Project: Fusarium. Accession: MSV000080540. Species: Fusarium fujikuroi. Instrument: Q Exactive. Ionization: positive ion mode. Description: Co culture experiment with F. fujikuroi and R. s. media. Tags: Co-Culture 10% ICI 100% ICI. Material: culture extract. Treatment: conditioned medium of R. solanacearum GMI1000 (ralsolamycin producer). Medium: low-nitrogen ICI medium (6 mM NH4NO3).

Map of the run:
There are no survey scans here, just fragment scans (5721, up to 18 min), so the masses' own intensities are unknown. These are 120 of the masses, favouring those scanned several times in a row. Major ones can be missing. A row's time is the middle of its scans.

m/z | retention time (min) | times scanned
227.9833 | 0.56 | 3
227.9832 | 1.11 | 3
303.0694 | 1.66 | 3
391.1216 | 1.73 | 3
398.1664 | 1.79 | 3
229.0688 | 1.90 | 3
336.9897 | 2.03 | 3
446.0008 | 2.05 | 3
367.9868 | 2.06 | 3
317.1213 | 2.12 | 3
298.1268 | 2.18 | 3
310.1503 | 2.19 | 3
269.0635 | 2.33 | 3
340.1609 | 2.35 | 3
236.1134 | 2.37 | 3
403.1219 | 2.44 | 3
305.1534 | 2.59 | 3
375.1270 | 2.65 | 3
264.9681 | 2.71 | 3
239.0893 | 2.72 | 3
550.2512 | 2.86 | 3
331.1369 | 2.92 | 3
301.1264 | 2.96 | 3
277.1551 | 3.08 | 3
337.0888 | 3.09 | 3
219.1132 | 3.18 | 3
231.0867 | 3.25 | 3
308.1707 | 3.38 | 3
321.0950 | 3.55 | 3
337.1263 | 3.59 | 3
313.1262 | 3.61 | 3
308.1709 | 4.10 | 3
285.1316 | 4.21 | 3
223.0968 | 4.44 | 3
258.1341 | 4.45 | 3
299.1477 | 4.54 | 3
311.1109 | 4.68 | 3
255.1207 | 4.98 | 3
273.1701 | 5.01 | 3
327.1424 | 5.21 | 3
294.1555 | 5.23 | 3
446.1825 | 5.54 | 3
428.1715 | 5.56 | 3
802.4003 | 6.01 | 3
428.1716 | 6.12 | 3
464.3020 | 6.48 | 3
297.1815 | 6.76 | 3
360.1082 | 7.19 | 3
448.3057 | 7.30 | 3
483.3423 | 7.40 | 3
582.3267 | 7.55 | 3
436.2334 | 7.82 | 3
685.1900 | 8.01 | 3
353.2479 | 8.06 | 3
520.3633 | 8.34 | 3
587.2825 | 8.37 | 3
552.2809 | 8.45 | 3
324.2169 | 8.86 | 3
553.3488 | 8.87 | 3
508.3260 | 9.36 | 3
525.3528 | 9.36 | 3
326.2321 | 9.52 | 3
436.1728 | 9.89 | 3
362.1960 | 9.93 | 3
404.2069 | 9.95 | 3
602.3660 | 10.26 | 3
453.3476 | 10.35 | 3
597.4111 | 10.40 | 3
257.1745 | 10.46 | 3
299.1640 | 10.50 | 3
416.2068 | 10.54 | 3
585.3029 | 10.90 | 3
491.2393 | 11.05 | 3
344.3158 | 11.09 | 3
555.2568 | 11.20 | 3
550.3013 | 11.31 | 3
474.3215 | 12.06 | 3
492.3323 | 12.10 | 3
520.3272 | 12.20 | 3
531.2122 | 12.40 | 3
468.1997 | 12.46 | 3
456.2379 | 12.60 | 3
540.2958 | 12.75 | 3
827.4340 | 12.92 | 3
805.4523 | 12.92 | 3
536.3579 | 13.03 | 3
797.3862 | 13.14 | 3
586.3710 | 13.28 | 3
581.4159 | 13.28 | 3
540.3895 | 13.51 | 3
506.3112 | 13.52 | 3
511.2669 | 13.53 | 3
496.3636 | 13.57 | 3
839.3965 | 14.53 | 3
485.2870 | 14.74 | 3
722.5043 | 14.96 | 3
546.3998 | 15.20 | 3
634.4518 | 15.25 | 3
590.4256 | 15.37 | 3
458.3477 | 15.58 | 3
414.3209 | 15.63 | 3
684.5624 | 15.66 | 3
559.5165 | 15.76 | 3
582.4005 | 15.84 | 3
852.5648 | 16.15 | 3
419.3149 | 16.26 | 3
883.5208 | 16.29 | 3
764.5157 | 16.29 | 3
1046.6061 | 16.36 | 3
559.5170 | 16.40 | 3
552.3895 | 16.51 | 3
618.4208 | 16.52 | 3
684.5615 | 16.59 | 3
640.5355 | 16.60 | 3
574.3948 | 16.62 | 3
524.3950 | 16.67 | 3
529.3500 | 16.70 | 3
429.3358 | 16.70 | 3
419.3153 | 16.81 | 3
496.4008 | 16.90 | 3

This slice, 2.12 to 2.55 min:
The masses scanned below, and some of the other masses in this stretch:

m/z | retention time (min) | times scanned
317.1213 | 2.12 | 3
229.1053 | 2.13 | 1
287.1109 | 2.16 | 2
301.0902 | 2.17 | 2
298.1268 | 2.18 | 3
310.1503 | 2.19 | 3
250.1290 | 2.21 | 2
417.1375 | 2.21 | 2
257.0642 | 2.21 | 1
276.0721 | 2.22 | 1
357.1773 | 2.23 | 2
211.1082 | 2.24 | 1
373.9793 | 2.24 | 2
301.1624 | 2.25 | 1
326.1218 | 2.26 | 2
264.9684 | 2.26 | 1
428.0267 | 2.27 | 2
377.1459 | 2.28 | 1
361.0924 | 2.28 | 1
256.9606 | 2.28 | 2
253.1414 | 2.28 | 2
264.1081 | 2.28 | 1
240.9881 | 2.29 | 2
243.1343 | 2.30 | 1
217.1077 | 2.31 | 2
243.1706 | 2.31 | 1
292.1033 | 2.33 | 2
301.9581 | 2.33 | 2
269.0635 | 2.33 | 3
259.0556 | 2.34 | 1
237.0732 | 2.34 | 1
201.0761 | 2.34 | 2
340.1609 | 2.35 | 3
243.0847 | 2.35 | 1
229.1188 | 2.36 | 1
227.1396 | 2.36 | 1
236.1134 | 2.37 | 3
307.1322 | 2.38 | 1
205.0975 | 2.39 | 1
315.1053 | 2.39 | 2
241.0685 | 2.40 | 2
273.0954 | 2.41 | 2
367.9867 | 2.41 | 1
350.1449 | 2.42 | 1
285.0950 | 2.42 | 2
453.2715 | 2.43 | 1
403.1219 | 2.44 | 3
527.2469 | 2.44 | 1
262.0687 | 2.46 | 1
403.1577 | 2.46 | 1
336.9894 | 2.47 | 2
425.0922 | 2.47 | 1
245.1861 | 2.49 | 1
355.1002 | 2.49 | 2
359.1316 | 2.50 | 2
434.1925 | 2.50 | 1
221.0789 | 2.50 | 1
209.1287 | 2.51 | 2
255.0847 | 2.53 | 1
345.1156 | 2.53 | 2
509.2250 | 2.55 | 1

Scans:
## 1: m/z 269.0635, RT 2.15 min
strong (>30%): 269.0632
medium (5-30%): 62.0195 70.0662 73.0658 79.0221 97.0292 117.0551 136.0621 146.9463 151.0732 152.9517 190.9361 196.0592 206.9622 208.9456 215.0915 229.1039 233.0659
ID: Fragments with one fitting formula: 136.0621 C5H6N5+, 117.0551 C5H9O3+, 97.0292 C5H5O2+. No formula scored well. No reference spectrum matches.

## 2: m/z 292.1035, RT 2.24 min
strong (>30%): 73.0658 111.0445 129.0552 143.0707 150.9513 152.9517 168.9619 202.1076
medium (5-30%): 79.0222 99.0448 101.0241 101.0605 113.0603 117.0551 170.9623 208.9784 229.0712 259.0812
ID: Fragments with one fitting formula: 143.0707 C7H11O3+, 129.0552 C6H9O3+, 117.0551 C5H9O3+, 113.0603 C6H9O2+, 111.0445 C6H7O2+, 101.0605 C5H9O2+, 101.0241 C4H5O3+, 99.0448 C5H7O2+. No formula scored well. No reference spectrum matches.

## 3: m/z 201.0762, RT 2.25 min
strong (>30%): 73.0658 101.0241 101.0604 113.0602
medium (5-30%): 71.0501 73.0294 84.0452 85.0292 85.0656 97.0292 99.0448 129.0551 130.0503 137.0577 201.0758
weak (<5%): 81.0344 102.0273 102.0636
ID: Composition C9H13O5+; not identified further. Possibly formed in the source.
Assigned peaks: 71.0501: C4H7O+; 73.0294: C3H5O2+; 73.0658: C4H9O+; 81.0344: C5H5O+; 85.0292: C4H5O2+; 85.0656: C5H9O+; 97.0292: C5H5O2+; 99.0448: C5H7O2+; 101.0241: C4H5O3+; 101.0604: C5H9O2+; 113.0602: C6H9O2+ (loss of C3H4O3); 129.0551: C6H9O3+ (loss of C3H4O2); 201.0758: C9H13O5+ precursor

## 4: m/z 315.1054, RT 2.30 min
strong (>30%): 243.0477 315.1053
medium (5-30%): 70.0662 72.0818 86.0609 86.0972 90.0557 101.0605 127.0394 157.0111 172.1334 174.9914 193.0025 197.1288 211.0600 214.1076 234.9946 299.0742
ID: Fragments with one fitting formula: 127.0394 C6H7O3+, 101.0605 C5H9O2+, 90.0557 C3H8NO2+, 86.0972 C5H12N+, 86.0609 C4H8NO+. No formula scored well. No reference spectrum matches.

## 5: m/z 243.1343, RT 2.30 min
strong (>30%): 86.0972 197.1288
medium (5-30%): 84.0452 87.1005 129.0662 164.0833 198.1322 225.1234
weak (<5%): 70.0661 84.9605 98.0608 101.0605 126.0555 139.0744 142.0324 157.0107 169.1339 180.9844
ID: Likely formula C11H18N2O4 ([M+H]+, ion C11H19N2O4+).
Chance of each structure for C11H18N2O4 [M+H]+: 3-(5-butan-2-yl-3,6-dioxopiperazin-2-yl)propanoic acid, CCC(C)C1NC(=O)C(CCC(=O)O)NC1=O 0.07; PyroglutamylIsoleucine, CCC(C)C(NC(=O)C1CCC(=O)N1)C(=O)O 0.06; Pyroglutamylleucine, CC(C)CC(NC(=O)C1CCC(=O)N1)C(=O)O 0.05; not listed 0.82
Assigned peaks: 84.0452: C4H6NO+; 86.0972: C5H12N+; 98.0608: C5H8NO+; 126.0555: C6H8NO2+; 129.0662: C5H9N2O2+; 164.0833: C10H12O2+•; 197.1288: C10H17N2O2+ (loss of CH2O2); 225.1234: C11H17N2O3+ (loss of H2O)

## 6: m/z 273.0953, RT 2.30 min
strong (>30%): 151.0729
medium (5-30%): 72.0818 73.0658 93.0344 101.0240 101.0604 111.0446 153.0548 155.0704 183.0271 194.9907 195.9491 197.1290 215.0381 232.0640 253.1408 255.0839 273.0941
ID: Fragments with one fitting formula: 111.0446 C6H7O2+, 101.0604 C5H9O2+, 101.0240 C4H5O3+, 93.0344 C6H5O+. No formula scored well. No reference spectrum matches.

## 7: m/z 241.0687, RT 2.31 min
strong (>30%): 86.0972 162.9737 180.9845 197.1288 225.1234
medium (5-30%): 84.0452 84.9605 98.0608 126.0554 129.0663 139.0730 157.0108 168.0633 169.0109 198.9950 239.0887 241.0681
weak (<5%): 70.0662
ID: Fragments with one fitting formula: 129.0663 C5H9N2O2+, 98.0608 C5H8NO+, 84.0452 C4H6NO+. No formula scored well. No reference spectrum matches.

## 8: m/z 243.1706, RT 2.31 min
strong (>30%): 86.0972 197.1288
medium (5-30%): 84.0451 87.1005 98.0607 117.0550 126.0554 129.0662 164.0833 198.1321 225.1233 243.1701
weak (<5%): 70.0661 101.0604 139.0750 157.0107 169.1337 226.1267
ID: Composition C12H23N2O3+; not identified further.
Assigned peaks: 84.0451: C4H6NO+; 86.0972: C5H12N+; 98.0607: C5H8NO+; 117.0550: C5H9O3+; 126.0554: C6H8NO2+; 129.0662: C5H9N2O2+; 164.0833: C10H12O2+•; 197.1288: C10H17N2O2+ (loss of C2H6O); 243.1701: C12H23N2O3+ precursor

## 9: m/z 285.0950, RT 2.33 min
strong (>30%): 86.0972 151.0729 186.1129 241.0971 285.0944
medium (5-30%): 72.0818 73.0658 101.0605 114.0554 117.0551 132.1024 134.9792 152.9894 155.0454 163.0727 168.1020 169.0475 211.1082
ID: Fragments with one fitting formula: 155.0454 C6H7N2O3+, 132.1024 C6H14NO2+, 117.0551 C5H9O3+, 114.0554 C5H8NO2+, 101.0605 C5H9O2+. No formula scored well. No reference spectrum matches.

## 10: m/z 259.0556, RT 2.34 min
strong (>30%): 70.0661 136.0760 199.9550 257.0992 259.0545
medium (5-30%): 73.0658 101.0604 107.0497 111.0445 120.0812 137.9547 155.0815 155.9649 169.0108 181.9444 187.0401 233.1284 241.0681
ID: Fragments with one fitting formula: 107.0497 C7H7O+, 101.0604 C5H9O2+, 73.0658 C4H9O+, 70.0661 C4H8N+. No formula scored well. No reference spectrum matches.

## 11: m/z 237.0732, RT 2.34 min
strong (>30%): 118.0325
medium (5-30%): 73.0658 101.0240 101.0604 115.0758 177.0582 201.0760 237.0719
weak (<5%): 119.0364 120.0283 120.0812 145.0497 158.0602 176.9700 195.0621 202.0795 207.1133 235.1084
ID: Tentative composition C10H14NaO5+. Another ion of the same compound would help confirm this. Much of the strong signal is not assigned to this ion.

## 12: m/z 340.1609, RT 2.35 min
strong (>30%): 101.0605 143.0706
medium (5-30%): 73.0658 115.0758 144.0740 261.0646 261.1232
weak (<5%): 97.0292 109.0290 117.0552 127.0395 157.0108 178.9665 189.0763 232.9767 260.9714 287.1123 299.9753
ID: Tentative composition C13H26NO9+. Another ion of the same compound would help confirm this.
Assigned peaks: 73.0658: C4H9O+; 101.0605: C5H9O2+; 115.0758: C6H11O2+; 117.0552: C5H9O3+; 127.0395: C6H7O3+; 143.0706: C7H11O3+

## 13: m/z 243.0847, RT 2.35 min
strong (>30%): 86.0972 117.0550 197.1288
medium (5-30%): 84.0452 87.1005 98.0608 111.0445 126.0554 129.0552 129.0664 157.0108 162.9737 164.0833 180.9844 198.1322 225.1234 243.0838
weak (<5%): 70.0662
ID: Fragments with one fitting formula: 129.0552 C6H9O3+, 126.0554 C6H8NO2+, 117.0550 C5H9O3+, 98.0608 C5H8NO+, 84.0452 C4H6NO+. No formula scored well. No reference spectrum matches.

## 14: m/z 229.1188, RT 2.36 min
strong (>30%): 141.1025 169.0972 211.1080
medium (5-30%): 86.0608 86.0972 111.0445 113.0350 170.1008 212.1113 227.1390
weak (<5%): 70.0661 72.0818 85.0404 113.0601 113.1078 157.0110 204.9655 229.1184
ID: Composition C10H17N2O4+; not identified further. Likely class: Carboxylic acids and derivatives.
Assigned peaks: 85.0404: C3H5N2O+; 86.0608: C4H8NO+; 86.0972: C5H12N+; 111.0445: C6H7O2+; 113.0350: C4H5N2O2+; 141.1025: C7H13N2O+ (loss of C3H4O3); 169.0972: C8H13N2O2+ (loss of C2H4O2); 211.1080: C10H15N2O3+ (loss of H2O); 229.1184: C10H17N2O4+ precursor

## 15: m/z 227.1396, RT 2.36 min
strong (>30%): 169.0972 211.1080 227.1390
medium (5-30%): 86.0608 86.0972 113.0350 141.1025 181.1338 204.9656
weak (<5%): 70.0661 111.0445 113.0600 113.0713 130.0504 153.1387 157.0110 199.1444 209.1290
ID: Likely formula C11H18N2O3 ([M+H]+, ion C11H19N2O3+). Likely class: Carboxylic acids and derivatives.
Assigned peaks: 86.0608: C4H8NO+; 86.0972: C5H12N+; 113.0350: C4H5N2O2+; 141.1025: C7H13N2O+ (loss of C4H6O2); 169.0972: C8H13N2O2+ (loss of C3H6O); 181.1338: C10H17N2O+ (loss of CH2O2); 211.1080: C10H15N2O3+ (loss of CH4); 227.1390: C11H19N2O3+ precursor

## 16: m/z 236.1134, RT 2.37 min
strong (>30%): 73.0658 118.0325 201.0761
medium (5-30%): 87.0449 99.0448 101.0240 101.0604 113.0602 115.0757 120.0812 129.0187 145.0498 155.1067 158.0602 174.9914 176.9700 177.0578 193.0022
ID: Likely formula C9H14O6 ([M+NH4]+, ion C9H18NO6+).
Assigned peaks: 73.0658: C4H9O+; 87.0449: C4H7O2+; 99.0448: C5H7O2+; 101.0240: C4H5O3+; 101.0604: C5H9O2+; 113.0602: C6H9O2+; 115.0757: C6H11O2+; 129.0187: C5H5O4+; 145.0498: C6H9O4+ (loss of C3H9NO2); 201.0761: C9H13O5+ (loss of H2O + NH3)

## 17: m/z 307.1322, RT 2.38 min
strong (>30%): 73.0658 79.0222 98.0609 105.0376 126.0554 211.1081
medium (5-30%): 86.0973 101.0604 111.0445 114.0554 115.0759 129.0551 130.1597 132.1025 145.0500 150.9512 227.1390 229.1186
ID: Likely formula C12H22N2O5S ([M+H]+, ion C12H23N2O5S+).
Assigned peaks: 73.0658: C4H9O+; 79.0222: C2H7OS+; 86.0973: C5H12N+; 98.0609: C5H8NO+; 101.0604: C5H9O2+; 105.0376: C4H9OS+; 111.0445: C6H7O2+; 114.0554: C5H8NO2+; 115.0759: C6H11O2+; 126.0554: C6H8NO2+; 129.0551: C6H9O3+; 130.1597: C8H20N+; 132.1025: C6H14NO2+; 145.0500: C6H9O4+; 211.1081: C10H15N2O3+; 227.1390: C11H19N2O3+ (loss of CH4O2S); 229.1186: C10H17N2O4+ (loss of C2H6OS)

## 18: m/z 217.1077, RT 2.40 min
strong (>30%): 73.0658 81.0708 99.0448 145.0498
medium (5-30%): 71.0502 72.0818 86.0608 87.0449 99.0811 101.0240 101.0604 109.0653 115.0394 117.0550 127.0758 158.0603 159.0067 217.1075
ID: Precursor loses C6H10O4 to 71.0502. Fragments with one fitting formula: 127.0758 C7H11O2+, 117.0550 C5H9O3+, 115.0394 C5H7O3+, 109.0653 C7H9O+, 101.0604 C5H9O2+, 101.0240 C4H5O3+, 99.0811 C6H11O+, 99.0448 C5H7O2+, 87.0449 C4H7O2+, 86.0608 C4H8NO+, 81.0708 C6H9+, 73.0658 C4H9O+. No formula scored well. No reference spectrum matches.

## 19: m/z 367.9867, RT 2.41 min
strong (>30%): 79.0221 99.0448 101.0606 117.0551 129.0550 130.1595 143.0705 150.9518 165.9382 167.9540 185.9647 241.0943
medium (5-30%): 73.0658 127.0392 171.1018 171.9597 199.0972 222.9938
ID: Fragments with one fitting formula: 130.1595 C8H20N+, 129.0550 C6H9O3+, 127.0392 C6H7O3+, 117.0551 C5H9O3+, 101.0606 C5H9O2+, 99.0448 C5H7O2+. No formula scored well. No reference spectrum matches.

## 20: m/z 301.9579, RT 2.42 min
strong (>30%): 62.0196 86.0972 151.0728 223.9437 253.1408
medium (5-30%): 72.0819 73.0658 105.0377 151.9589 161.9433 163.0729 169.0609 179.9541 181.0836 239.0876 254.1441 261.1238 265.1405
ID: Fragments with one fitting formula: 86.0972 C5H12N+. No formula scored well. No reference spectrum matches.

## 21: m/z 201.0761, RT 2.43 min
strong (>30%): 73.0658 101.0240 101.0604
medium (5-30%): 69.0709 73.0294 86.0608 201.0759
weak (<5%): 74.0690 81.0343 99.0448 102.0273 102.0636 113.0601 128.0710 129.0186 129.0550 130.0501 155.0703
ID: Appears at about the same time as scan 16, and together they fit one molecule, C9H14O6, as [M+NH4]+ there and [M+H-H2O]+ here. That would make the ion C9H13O5+.
Assigned peaks: 69.0709: C5H9+; 73.0294: C3H5O2+; 73.0658: C4H9O+; 101.0240: C4H5O3+; 101.0604: C5H9O2+; 129.0550: C6H9O3+ (loss of C3H4O2); 201.0759: C9H13O5+ precursor

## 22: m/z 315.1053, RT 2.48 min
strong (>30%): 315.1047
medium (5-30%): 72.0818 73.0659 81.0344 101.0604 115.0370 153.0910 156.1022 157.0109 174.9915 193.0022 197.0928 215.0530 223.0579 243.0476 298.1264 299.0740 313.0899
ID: Fragments with one fitting formula: 101.0604 C5H9O2+, 81.0344 C5H5O+. No formula scored well. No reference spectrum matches.

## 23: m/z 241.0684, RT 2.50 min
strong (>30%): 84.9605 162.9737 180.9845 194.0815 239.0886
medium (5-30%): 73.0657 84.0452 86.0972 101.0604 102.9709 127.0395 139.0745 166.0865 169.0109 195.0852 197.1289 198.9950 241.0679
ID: Elutes with scan 16, and together they fit one molecule, C9H14O6, as [M+NH4]+ there and [M+Na]+ here. From this scan alone: Fragments with one fitting formula: 127.0395 C6H7O3+, 101.0604 C5H9O2+, 73.0657 C4H9O+. No formula scored well. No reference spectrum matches.

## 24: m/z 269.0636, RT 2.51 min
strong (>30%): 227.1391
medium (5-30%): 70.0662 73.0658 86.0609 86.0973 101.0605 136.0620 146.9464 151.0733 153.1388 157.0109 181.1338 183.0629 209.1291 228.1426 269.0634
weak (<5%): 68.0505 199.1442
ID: Fragments with one fitting formula: 101.0605 C5H9O2+, 86.0609 C4H8NO+. No formula scored well. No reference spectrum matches.

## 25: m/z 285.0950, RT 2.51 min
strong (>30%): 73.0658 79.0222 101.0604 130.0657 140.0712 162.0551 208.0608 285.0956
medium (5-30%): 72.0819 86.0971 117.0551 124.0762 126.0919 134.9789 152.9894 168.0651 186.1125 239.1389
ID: Fragments with one fitting formula: 140.0712 C7H10NO2+, 130.0657 C9H8N+, 126.0919 C7H12NO+, 124.0762 C7H10NO+, 117.0551 C5H9O3+, 101.0604 C5H9O2+. No formula scored well. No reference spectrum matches.

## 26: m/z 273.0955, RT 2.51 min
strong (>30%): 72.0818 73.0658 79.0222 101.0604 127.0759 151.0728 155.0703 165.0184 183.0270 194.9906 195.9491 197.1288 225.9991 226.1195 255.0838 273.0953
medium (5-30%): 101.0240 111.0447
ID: Fragments with one fitting formula: 127.0759 C7H11O2+, 111.0447 C6H7O2+, 101.0604 C5H9O2+, 101.0240 C4H5O3+, 73.0658 C4H9O+. No formula scored well. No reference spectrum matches.

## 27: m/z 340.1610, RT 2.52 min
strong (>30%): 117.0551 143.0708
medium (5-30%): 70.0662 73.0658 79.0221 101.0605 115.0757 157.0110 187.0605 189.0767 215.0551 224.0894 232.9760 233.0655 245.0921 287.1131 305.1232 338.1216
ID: Fragments with one fitting formula: 143.0708 C7H11O3+, 117.0551 C5H9O3+, 115.0757 C6H11O2+, 101.0605 C5H9O2+. Formula candidates: C13H26NO9+ 0.10. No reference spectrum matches.

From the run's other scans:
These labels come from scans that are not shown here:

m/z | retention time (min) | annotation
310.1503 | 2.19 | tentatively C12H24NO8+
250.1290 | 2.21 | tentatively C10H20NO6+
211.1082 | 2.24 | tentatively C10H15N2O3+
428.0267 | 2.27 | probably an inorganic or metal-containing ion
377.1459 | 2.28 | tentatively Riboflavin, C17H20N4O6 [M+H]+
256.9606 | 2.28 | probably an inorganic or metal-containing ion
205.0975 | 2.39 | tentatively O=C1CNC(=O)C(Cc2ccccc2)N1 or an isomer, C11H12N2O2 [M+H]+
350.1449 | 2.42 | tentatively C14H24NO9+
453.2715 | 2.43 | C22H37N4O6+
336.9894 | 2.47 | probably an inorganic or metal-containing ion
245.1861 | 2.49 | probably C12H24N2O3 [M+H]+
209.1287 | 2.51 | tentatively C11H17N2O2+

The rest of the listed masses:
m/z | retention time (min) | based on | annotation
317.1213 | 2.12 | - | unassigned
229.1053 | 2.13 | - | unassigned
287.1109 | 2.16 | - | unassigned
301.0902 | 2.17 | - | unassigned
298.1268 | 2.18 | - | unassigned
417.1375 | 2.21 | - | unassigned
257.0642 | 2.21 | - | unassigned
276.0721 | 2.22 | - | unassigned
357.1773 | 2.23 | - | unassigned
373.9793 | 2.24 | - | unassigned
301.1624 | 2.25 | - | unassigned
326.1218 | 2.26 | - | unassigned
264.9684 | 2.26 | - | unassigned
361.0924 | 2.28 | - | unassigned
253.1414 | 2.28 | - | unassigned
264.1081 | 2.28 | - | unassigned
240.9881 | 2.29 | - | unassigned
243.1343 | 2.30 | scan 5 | probably C11H18N2O4 [M+H]+
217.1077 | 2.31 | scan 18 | unassigned
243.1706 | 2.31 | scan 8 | C12H23N2O3+
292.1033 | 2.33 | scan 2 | unassigned
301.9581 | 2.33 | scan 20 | unassigned
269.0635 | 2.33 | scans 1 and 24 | unassigned
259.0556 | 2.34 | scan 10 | unassigned
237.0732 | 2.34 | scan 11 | tentatively C10H14NaO5+ (the spectrum may be mixed)
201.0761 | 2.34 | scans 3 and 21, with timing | probably [M+H-H2O]+ of the molecule that gives 236.1134 (C9H14O6)
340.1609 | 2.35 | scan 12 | tentatively C13H26NO9+
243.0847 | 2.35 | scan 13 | unassigned
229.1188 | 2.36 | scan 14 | C10H17N2O4+
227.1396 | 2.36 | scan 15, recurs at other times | probably C11H18N2O3 [M+H]+ (perhaps background, or a peak's tail)
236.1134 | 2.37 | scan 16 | probably C9H14O6 [M+NH4]+
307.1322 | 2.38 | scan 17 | probably C12H22N2O5S [M+H]+
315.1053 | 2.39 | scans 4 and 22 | unassigned
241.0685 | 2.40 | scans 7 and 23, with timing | probably [M+Na]+ of the molecule that gives 236.1134 (C9H14O6)
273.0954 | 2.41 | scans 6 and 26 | unassigned
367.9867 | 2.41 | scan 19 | unassigned
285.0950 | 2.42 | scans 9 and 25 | unassigned
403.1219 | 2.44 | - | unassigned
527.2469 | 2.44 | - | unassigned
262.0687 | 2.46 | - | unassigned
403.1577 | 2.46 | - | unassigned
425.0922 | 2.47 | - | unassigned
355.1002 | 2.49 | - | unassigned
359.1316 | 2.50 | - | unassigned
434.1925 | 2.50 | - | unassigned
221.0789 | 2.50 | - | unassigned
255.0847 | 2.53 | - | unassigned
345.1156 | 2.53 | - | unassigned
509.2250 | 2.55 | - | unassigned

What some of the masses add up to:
- At 2.37 min, 3 masses probably come from one molecule, C9H14O6: 236.1134 [M+NH4]+, 241.0685 [M+Na]+ and 201.0761 [M+H-H2O]+.